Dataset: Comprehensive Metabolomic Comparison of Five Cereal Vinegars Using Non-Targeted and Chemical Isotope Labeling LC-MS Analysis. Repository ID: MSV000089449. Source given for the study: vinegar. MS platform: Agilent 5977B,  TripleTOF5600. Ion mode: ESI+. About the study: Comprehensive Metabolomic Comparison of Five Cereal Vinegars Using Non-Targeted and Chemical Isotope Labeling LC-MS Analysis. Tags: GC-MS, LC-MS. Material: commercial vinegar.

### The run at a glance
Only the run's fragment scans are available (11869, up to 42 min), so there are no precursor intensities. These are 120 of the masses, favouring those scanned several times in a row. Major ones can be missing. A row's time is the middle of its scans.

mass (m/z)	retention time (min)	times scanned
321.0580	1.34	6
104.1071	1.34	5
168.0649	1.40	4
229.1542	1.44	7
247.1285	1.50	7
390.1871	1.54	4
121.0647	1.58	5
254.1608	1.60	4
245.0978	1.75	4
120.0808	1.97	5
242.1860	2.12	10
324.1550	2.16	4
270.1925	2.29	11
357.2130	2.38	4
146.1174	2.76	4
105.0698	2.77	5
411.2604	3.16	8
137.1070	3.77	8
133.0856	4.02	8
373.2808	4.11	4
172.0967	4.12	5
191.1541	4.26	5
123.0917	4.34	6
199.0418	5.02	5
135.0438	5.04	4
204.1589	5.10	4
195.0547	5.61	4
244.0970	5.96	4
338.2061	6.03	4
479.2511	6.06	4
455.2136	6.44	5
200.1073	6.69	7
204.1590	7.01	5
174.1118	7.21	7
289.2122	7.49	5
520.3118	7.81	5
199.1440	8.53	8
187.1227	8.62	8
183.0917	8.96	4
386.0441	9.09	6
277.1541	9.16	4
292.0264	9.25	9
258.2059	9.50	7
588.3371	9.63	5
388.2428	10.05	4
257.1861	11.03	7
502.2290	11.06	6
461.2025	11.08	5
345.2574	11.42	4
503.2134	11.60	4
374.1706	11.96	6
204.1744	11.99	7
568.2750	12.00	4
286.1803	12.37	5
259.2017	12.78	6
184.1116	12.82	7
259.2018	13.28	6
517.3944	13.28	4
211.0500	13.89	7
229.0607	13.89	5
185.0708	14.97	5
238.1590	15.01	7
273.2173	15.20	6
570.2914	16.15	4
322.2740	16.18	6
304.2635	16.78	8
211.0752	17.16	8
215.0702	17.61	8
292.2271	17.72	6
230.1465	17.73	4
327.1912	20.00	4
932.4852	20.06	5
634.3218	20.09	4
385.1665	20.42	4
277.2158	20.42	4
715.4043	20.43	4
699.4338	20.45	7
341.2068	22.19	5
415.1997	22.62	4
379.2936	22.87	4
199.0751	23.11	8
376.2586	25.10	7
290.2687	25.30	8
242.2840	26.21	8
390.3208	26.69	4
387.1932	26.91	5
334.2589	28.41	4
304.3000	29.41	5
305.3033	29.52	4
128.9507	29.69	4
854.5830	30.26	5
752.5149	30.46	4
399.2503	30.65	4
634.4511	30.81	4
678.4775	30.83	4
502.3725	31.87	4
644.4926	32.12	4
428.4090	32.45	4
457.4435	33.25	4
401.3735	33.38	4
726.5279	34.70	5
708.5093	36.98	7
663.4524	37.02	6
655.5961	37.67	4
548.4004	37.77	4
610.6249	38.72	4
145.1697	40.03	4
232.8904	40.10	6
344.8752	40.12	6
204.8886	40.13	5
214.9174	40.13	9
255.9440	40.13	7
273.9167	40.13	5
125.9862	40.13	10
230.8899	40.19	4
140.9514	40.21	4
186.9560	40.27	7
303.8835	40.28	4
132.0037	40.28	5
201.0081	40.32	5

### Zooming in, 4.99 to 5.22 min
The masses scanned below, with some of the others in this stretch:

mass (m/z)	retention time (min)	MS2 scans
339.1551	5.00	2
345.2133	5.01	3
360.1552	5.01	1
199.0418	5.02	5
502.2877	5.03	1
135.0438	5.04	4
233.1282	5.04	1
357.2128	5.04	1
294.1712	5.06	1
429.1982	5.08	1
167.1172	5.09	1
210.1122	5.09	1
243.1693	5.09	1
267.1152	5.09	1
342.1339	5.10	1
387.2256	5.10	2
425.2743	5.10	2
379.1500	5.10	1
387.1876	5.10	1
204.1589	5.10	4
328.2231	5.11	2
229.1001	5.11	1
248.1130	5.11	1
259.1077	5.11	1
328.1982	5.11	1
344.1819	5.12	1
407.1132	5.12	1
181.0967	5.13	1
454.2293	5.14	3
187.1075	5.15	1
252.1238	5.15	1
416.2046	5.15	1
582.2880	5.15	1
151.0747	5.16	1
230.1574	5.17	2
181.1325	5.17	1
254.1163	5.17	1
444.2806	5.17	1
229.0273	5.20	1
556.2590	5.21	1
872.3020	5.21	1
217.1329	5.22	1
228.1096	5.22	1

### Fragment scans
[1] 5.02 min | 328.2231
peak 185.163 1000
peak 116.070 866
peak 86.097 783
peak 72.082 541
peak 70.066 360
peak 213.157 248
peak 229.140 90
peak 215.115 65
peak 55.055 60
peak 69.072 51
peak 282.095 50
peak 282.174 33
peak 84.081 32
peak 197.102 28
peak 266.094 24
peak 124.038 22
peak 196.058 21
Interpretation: The ion is C16H30N3O4+. Estimated probability 1.00. Class: Carboxylic acids and derivatives.
Assigned peaks: 116.070 C5H10NO2+; 86.097 C5H12N+; 72.082 C4H10N+; 70.066 C4H8N+; 55.055 C4H7+

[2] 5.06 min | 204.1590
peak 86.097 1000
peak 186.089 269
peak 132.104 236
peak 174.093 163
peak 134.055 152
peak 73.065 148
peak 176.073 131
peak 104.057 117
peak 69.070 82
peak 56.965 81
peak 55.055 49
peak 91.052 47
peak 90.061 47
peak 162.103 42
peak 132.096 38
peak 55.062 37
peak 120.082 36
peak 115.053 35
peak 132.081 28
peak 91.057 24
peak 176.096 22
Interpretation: Ion C10H22NO3+, likely [M+H]+ of C10H21NO3; structure open. Estimated probability 0.84. Class: Carboxylic acids and derivatives.
Assigned peaks: 86.097 C5H12N+; 73.065 C4H9O+; 69.070 C5H9+; 55.055 C4H7+

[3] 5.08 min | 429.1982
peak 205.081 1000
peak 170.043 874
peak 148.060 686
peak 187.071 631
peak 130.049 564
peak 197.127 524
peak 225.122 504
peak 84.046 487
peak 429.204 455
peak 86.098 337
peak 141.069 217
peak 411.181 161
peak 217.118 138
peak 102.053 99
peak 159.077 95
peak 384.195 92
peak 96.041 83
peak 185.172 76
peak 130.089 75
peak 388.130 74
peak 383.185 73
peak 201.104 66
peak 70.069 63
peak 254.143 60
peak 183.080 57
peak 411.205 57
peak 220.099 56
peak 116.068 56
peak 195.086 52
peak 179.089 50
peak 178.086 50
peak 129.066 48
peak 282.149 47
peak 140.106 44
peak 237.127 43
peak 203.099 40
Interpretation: Ion C18H29N4O8+, likely [M+H]+ of C18H28N4O8; structure open. Estimated probability 0.92. Class: Polypeptides.
Assigned peaks: 225.122 C11H17N2O3+; 217.118 C9H17N2O4+; 205.081 C7H13N2O5+; 201.104 C12H13N2O+; 197.127 C10H17N2O2+; 195.086 C7H15O6+; 187.071 C7H11N2O4+; 183.080 C13H11O+; 178.086 C10H12NO2+; 159.077 C6H11N2O3+; 148.060 C5H10NO4+; 140.106 C8H14NO+; 129.066 C5H9N2O2+; 84.046 C4H6NO+

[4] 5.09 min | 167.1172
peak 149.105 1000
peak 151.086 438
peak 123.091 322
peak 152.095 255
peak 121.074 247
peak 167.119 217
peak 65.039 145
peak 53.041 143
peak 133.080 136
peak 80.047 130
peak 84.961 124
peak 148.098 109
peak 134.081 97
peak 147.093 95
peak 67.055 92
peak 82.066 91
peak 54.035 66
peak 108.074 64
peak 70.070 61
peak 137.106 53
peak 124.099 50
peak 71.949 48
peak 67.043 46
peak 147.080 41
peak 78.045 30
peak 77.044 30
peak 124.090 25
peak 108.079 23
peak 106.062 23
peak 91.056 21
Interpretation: Ion C9H15N2O+, likely [M+H]+ of C9H14N2O; structure open.

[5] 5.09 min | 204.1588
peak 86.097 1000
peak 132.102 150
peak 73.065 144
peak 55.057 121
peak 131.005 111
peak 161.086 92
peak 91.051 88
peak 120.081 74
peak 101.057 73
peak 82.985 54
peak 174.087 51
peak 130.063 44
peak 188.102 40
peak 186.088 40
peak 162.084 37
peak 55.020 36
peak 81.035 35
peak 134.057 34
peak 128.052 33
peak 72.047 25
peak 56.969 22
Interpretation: Ion C10H22NO3+, likely [M+H]+ of C10H21NO3; structure open. Estimated probability 0.78. Class: Carboxylic acids and derivatives. This scan alone may not settle the call.
Assigned peaks: 132.102 C6H14NO2+ loss of C4H8O; 120.081 C8H10N+; 86.097 C5H12N+; 73.065 C4H9O+

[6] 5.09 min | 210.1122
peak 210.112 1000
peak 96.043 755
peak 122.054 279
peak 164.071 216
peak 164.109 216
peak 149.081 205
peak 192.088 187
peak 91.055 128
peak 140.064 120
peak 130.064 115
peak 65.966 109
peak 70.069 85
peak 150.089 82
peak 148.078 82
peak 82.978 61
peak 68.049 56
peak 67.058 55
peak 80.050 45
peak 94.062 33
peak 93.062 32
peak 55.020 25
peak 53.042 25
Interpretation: Ion C11H16NO3+, likely [M+H]+ of C11H15NO3; structure open.

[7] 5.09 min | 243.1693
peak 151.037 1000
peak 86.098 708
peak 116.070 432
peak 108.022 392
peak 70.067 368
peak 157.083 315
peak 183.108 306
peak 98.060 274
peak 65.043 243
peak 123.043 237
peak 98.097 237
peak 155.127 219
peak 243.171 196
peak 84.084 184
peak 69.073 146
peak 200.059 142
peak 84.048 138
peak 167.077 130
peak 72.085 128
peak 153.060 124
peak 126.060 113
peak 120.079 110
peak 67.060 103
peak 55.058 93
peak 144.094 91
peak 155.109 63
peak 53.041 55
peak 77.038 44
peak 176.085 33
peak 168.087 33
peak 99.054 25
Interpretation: Low-mass fragments fit 116.070 C5H10NO2+, 98.097 C6H12N+.

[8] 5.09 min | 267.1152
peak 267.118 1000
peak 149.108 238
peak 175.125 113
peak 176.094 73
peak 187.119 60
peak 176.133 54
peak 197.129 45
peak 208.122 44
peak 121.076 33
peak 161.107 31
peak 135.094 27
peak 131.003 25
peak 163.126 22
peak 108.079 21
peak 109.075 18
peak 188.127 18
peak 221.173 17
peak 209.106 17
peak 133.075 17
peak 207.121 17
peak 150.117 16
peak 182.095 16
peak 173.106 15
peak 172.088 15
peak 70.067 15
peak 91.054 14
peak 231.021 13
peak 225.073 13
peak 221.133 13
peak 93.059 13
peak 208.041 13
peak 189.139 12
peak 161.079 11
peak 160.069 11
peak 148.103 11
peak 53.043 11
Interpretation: Formula candidates: C13H19N2O2S+, score 0.29.

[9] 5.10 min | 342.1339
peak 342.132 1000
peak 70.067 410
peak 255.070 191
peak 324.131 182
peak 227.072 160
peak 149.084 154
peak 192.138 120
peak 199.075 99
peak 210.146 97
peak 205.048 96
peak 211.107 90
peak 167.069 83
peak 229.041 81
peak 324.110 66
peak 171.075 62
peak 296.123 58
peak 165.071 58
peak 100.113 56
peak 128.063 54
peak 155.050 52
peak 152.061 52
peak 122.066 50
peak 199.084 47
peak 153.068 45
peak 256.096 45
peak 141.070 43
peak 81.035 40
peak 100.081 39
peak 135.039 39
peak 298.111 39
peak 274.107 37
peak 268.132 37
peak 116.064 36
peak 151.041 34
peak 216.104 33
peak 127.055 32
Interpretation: Low-mass fragments fit 141.070 C11H9+, 127.055 C10H7+, 100.113 C6H14N+.

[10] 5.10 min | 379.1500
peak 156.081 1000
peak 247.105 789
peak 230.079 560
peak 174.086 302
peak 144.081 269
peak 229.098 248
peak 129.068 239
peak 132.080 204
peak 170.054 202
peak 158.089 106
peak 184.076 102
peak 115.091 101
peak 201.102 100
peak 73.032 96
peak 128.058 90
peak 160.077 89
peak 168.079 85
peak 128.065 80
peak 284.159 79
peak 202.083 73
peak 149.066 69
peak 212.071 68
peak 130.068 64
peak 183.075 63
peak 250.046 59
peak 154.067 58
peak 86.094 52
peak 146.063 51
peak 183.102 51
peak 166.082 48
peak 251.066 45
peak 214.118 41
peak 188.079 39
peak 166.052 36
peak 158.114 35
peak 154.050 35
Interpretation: Ion C18H23N2O7+, likely [M+H]+ of C18H22N2O7; structure open. Estimated probability 0.95.
Assigned peaks: 251.066 C11H11N2O5+; 229.098 C13H13N2O2+; 212.071 C13H10NO2+; 201.102 C12H13N2O+; 184.076 C12H10NO+; 183.102 C10H15O3+; 183.075 C8H11N2O3+; 160.077 C10H10NO+; 156.081 C11H10N+; 144.081 C10H10N+; 132.080 C9H10N+

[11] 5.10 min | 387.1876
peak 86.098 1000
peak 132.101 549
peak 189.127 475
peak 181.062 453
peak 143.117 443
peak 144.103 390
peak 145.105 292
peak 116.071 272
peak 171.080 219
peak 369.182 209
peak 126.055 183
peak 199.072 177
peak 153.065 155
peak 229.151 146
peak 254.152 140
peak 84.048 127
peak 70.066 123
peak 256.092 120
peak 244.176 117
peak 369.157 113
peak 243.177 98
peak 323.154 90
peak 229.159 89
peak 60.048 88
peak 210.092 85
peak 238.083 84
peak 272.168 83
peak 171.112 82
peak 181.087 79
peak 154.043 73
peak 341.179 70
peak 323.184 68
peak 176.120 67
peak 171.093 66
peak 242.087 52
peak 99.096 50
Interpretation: Ion C16H27N4O7+, likely [M+H]+ of C16H26N4O7; structure open. Estimated probability 0.81.
Assigned peaks: 323.154 C11H23N4O7+ loss of C5H4; 256.092 C10H14N3O5+; 238.083 C10H12N3O4+; 210.092 C14H12NO+; 199.072 C8H11N2O4+; 189.127 C13H17O+; 181.087 C10H13O3+; 181.062 C8H9N2O3+; 171.112 C8H15N2O2+; 171.080 C12H11O+; 144.103 C7H14NO2+; 143.117 C7H15N2O+; 126.055 C6H8NO2+; 116.071 C5H10NO2+; 70.066 C4H8N+

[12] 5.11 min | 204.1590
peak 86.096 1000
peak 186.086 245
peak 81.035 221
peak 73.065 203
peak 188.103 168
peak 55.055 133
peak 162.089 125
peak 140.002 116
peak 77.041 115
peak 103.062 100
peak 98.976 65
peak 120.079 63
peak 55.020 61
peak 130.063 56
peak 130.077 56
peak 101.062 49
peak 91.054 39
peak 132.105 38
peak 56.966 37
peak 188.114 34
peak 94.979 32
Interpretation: Ion C10H22NO3+, likely [M+H]+ of C10H21NO3; structure open. Estimated probability 0.80.
Assigned peaks: 86.096 C5H12N+; 73.065 C4H9O+; 55.055 C4H7+

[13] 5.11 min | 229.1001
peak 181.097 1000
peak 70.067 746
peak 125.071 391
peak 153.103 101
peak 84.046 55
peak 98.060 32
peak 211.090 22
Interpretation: Ion C10H17N2O2S+, likely [M+H]+ of C10H16N2O2S; structure open. Estimated probability 0.97.
Candidates for C10H16N2O2S [M+H]+, with the chance of each: cyclo(methionylpropyl), CSCCC1NC(=O)C2CCCN2C1=O 47%; not listed 53%
Assigned peaks: 181.097 C9H13N2O2+ loss of CH4S; 153.103 C8H13N2O+ loss of C2H4OS; 125.071 C6H9N2O+

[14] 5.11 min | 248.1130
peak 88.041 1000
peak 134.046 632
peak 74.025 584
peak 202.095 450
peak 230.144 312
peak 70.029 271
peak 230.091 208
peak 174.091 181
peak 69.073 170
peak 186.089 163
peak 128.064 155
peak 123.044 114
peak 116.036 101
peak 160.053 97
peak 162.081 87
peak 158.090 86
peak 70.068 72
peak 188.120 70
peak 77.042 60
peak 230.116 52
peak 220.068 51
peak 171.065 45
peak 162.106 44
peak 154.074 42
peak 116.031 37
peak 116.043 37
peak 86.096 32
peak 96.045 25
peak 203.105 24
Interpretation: Ion C10H18NO6+, likely [M+H]+ of C10H17NO6; structure open. Much of the strong signal is not assigned to this ion.

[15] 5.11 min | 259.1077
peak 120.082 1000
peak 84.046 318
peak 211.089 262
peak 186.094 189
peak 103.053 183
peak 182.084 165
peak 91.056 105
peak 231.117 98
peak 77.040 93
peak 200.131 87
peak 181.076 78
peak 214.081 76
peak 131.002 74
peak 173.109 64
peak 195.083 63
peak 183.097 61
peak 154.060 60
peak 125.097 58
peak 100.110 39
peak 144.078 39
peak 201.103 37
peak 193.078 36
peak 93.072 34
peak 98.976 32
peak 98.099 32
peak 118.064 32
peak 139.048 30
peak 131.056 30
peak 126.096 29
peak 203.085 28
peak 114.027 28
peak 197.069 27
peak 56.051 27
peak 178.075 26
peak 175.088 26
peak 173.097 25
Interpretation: Best ion formula, uncertain: C14H15N2O3+. Estimated probability 0.57.
Assigned peaks: 181.076 C12H9N2+ loss of C2H6O3; 120.082 C8H10N+; 103.053 C8H7+; 84.046 C4H6NO+; 77.040 C6H5+

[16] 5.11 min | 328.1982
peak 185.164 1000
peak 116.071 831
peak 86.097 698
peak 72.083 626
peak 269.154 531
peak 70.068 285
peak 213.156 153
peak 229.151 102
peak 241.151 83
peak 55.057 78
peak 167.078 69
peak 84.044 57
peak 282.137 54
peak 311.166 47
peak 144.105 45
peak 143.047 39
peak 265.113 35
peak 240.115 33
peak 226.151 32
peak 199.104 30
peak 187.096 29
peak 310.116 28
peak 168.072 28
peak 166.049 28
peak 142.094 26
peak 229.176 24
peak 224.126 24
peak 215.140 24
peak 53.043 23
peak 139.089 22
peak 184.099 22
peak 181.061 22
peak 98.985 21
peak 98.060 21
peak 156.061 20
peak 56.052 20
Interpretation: Best ion formula, uncertain: C14H26N5O4+. This spectrum alone may not be enough to confirm it. Estimated probability 0.61.
Candidates for C14H25N5O4 [M+H]+, with the chance of each: NCCCCC(NC(=O)C1CCCN1C=O)C(=O)NCC(N)=O (in silico) 12%; not listed 88%
Assigned peaks: 185.164 C10H21N2O+; 116.071 C5H10NO2+; 86.097 C5H12N+; 84.044 C4H6NO+

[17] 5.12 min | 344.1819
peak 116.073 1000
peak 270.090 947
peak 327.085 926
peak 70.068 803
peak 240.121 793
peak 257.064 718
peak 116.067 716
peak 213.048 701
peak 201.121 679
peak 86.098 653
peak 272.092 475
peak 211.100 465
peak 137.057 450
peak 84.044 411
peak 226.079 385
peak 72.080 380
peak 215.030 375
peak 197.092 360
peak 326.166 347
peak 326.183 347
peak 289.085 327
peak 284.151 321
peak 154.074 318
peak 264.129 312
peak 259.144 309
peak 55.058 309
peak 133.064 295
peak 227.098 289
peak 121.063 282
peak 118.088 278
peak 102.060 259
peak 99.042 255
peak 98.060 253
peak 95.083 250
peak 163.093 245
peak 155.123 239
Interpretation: Low-mass fragments fit 84.044 C4H6NO+, 72.080 C4H10N+. Possible markers: 84.044 (glutamate or glutamine fragment).

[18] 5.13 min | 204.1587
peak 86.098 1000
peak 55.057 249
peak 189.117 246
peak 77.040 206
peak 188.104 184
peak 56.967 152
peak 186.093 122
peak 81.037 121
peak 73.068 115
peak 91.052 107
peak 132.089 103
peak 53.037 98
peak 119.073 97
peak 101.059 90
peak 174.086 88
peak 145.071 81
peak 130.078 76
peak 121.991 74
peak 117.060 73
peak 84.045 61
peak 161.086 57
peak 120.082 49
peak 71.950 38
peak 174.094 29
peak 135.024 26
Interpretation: Best ion formula, uncertain: C10H22NO3+. Much of the strong signal is not assigned to this ion.

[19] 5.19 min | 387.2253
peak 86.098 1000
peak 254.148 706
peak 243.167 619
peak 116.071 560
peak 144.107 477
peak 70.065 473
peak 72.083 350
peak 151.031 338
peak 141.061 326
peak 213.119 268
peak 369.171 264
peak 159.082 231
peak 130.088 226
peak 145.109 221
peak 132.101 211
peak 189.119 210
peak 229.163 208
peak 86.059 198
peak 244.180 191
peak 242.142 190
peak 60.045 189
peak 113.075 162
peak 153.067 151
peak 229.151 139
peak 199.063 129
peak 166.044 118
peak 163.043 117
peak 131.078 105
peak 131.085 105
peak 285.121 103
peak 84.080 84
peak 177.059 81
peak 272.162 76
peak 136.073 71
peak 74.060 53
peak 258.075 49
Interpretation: Low-mass fragments fit 131.085 C10H11+, 116.071 C5H10NO2+, 86.059 C4H8NO+, 84.080 C5H10N+, 74.060 C3H8NO+, 70.065 C4H8N+, 60.045 C2H6NO+. Possible markers: 70.065 (proline immonium).

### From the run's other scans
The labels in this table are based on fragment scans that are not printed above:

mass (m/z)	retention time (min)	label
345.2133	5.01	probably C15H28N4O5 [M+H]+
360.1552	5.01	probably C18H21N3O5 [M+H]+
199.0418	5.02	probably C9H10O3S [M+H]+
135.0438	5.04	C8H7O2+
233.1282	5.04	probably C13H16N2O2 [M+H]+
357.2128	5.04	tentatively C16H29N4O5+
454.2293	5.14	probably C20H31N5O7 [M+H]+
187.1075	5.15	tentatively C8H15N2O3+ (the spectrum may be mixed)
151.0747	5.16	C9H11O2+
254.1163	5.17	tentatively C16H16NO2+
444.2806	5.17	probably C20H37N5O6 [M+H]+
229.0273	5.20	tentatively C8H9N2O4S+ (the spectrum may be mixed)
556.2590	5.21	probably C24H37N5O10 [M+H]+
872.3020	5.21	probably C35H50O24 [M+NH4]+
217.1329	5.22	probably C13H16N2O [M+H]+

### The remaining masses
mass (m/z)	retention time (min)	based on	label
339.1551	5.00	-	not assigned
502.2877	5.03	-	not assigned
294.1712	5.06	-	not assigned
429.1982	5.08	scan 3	probably C18H28N4O8 [M+H]+
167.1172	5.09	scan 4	probably C9H14N2O [M+H]+
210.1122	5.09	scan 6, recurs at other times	probably C11H15NO3 [M+H]+ (perhaps background, or a peak's tail)
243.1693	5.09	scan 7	not assigned
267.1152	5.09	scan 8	not assigned
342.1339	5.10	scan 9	not assigned
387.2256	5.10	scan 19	not assigned
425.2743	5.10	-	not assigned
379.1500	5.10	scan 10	probably C18H22N2O7 [M+H]+
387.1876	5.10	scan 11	probably C16H26N4O7 [M+H]+
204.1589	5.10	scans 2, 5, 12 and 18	probably C10H21NO3 [M+H]+
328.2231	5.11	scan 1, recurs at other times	C16H30N3O4+ (perhaps background, or a peak's tail)
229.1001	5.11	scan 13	probably C10H16N2O2S [M+H]+
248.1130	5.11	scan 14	probably C10H17NO6 [M+H]+ (the spectrum may be mixed)
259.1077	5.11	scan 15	tentatively C14H15N2O3+
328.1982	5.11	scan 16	tentatively C14H26N5O4+
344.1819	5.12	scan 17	not assigned
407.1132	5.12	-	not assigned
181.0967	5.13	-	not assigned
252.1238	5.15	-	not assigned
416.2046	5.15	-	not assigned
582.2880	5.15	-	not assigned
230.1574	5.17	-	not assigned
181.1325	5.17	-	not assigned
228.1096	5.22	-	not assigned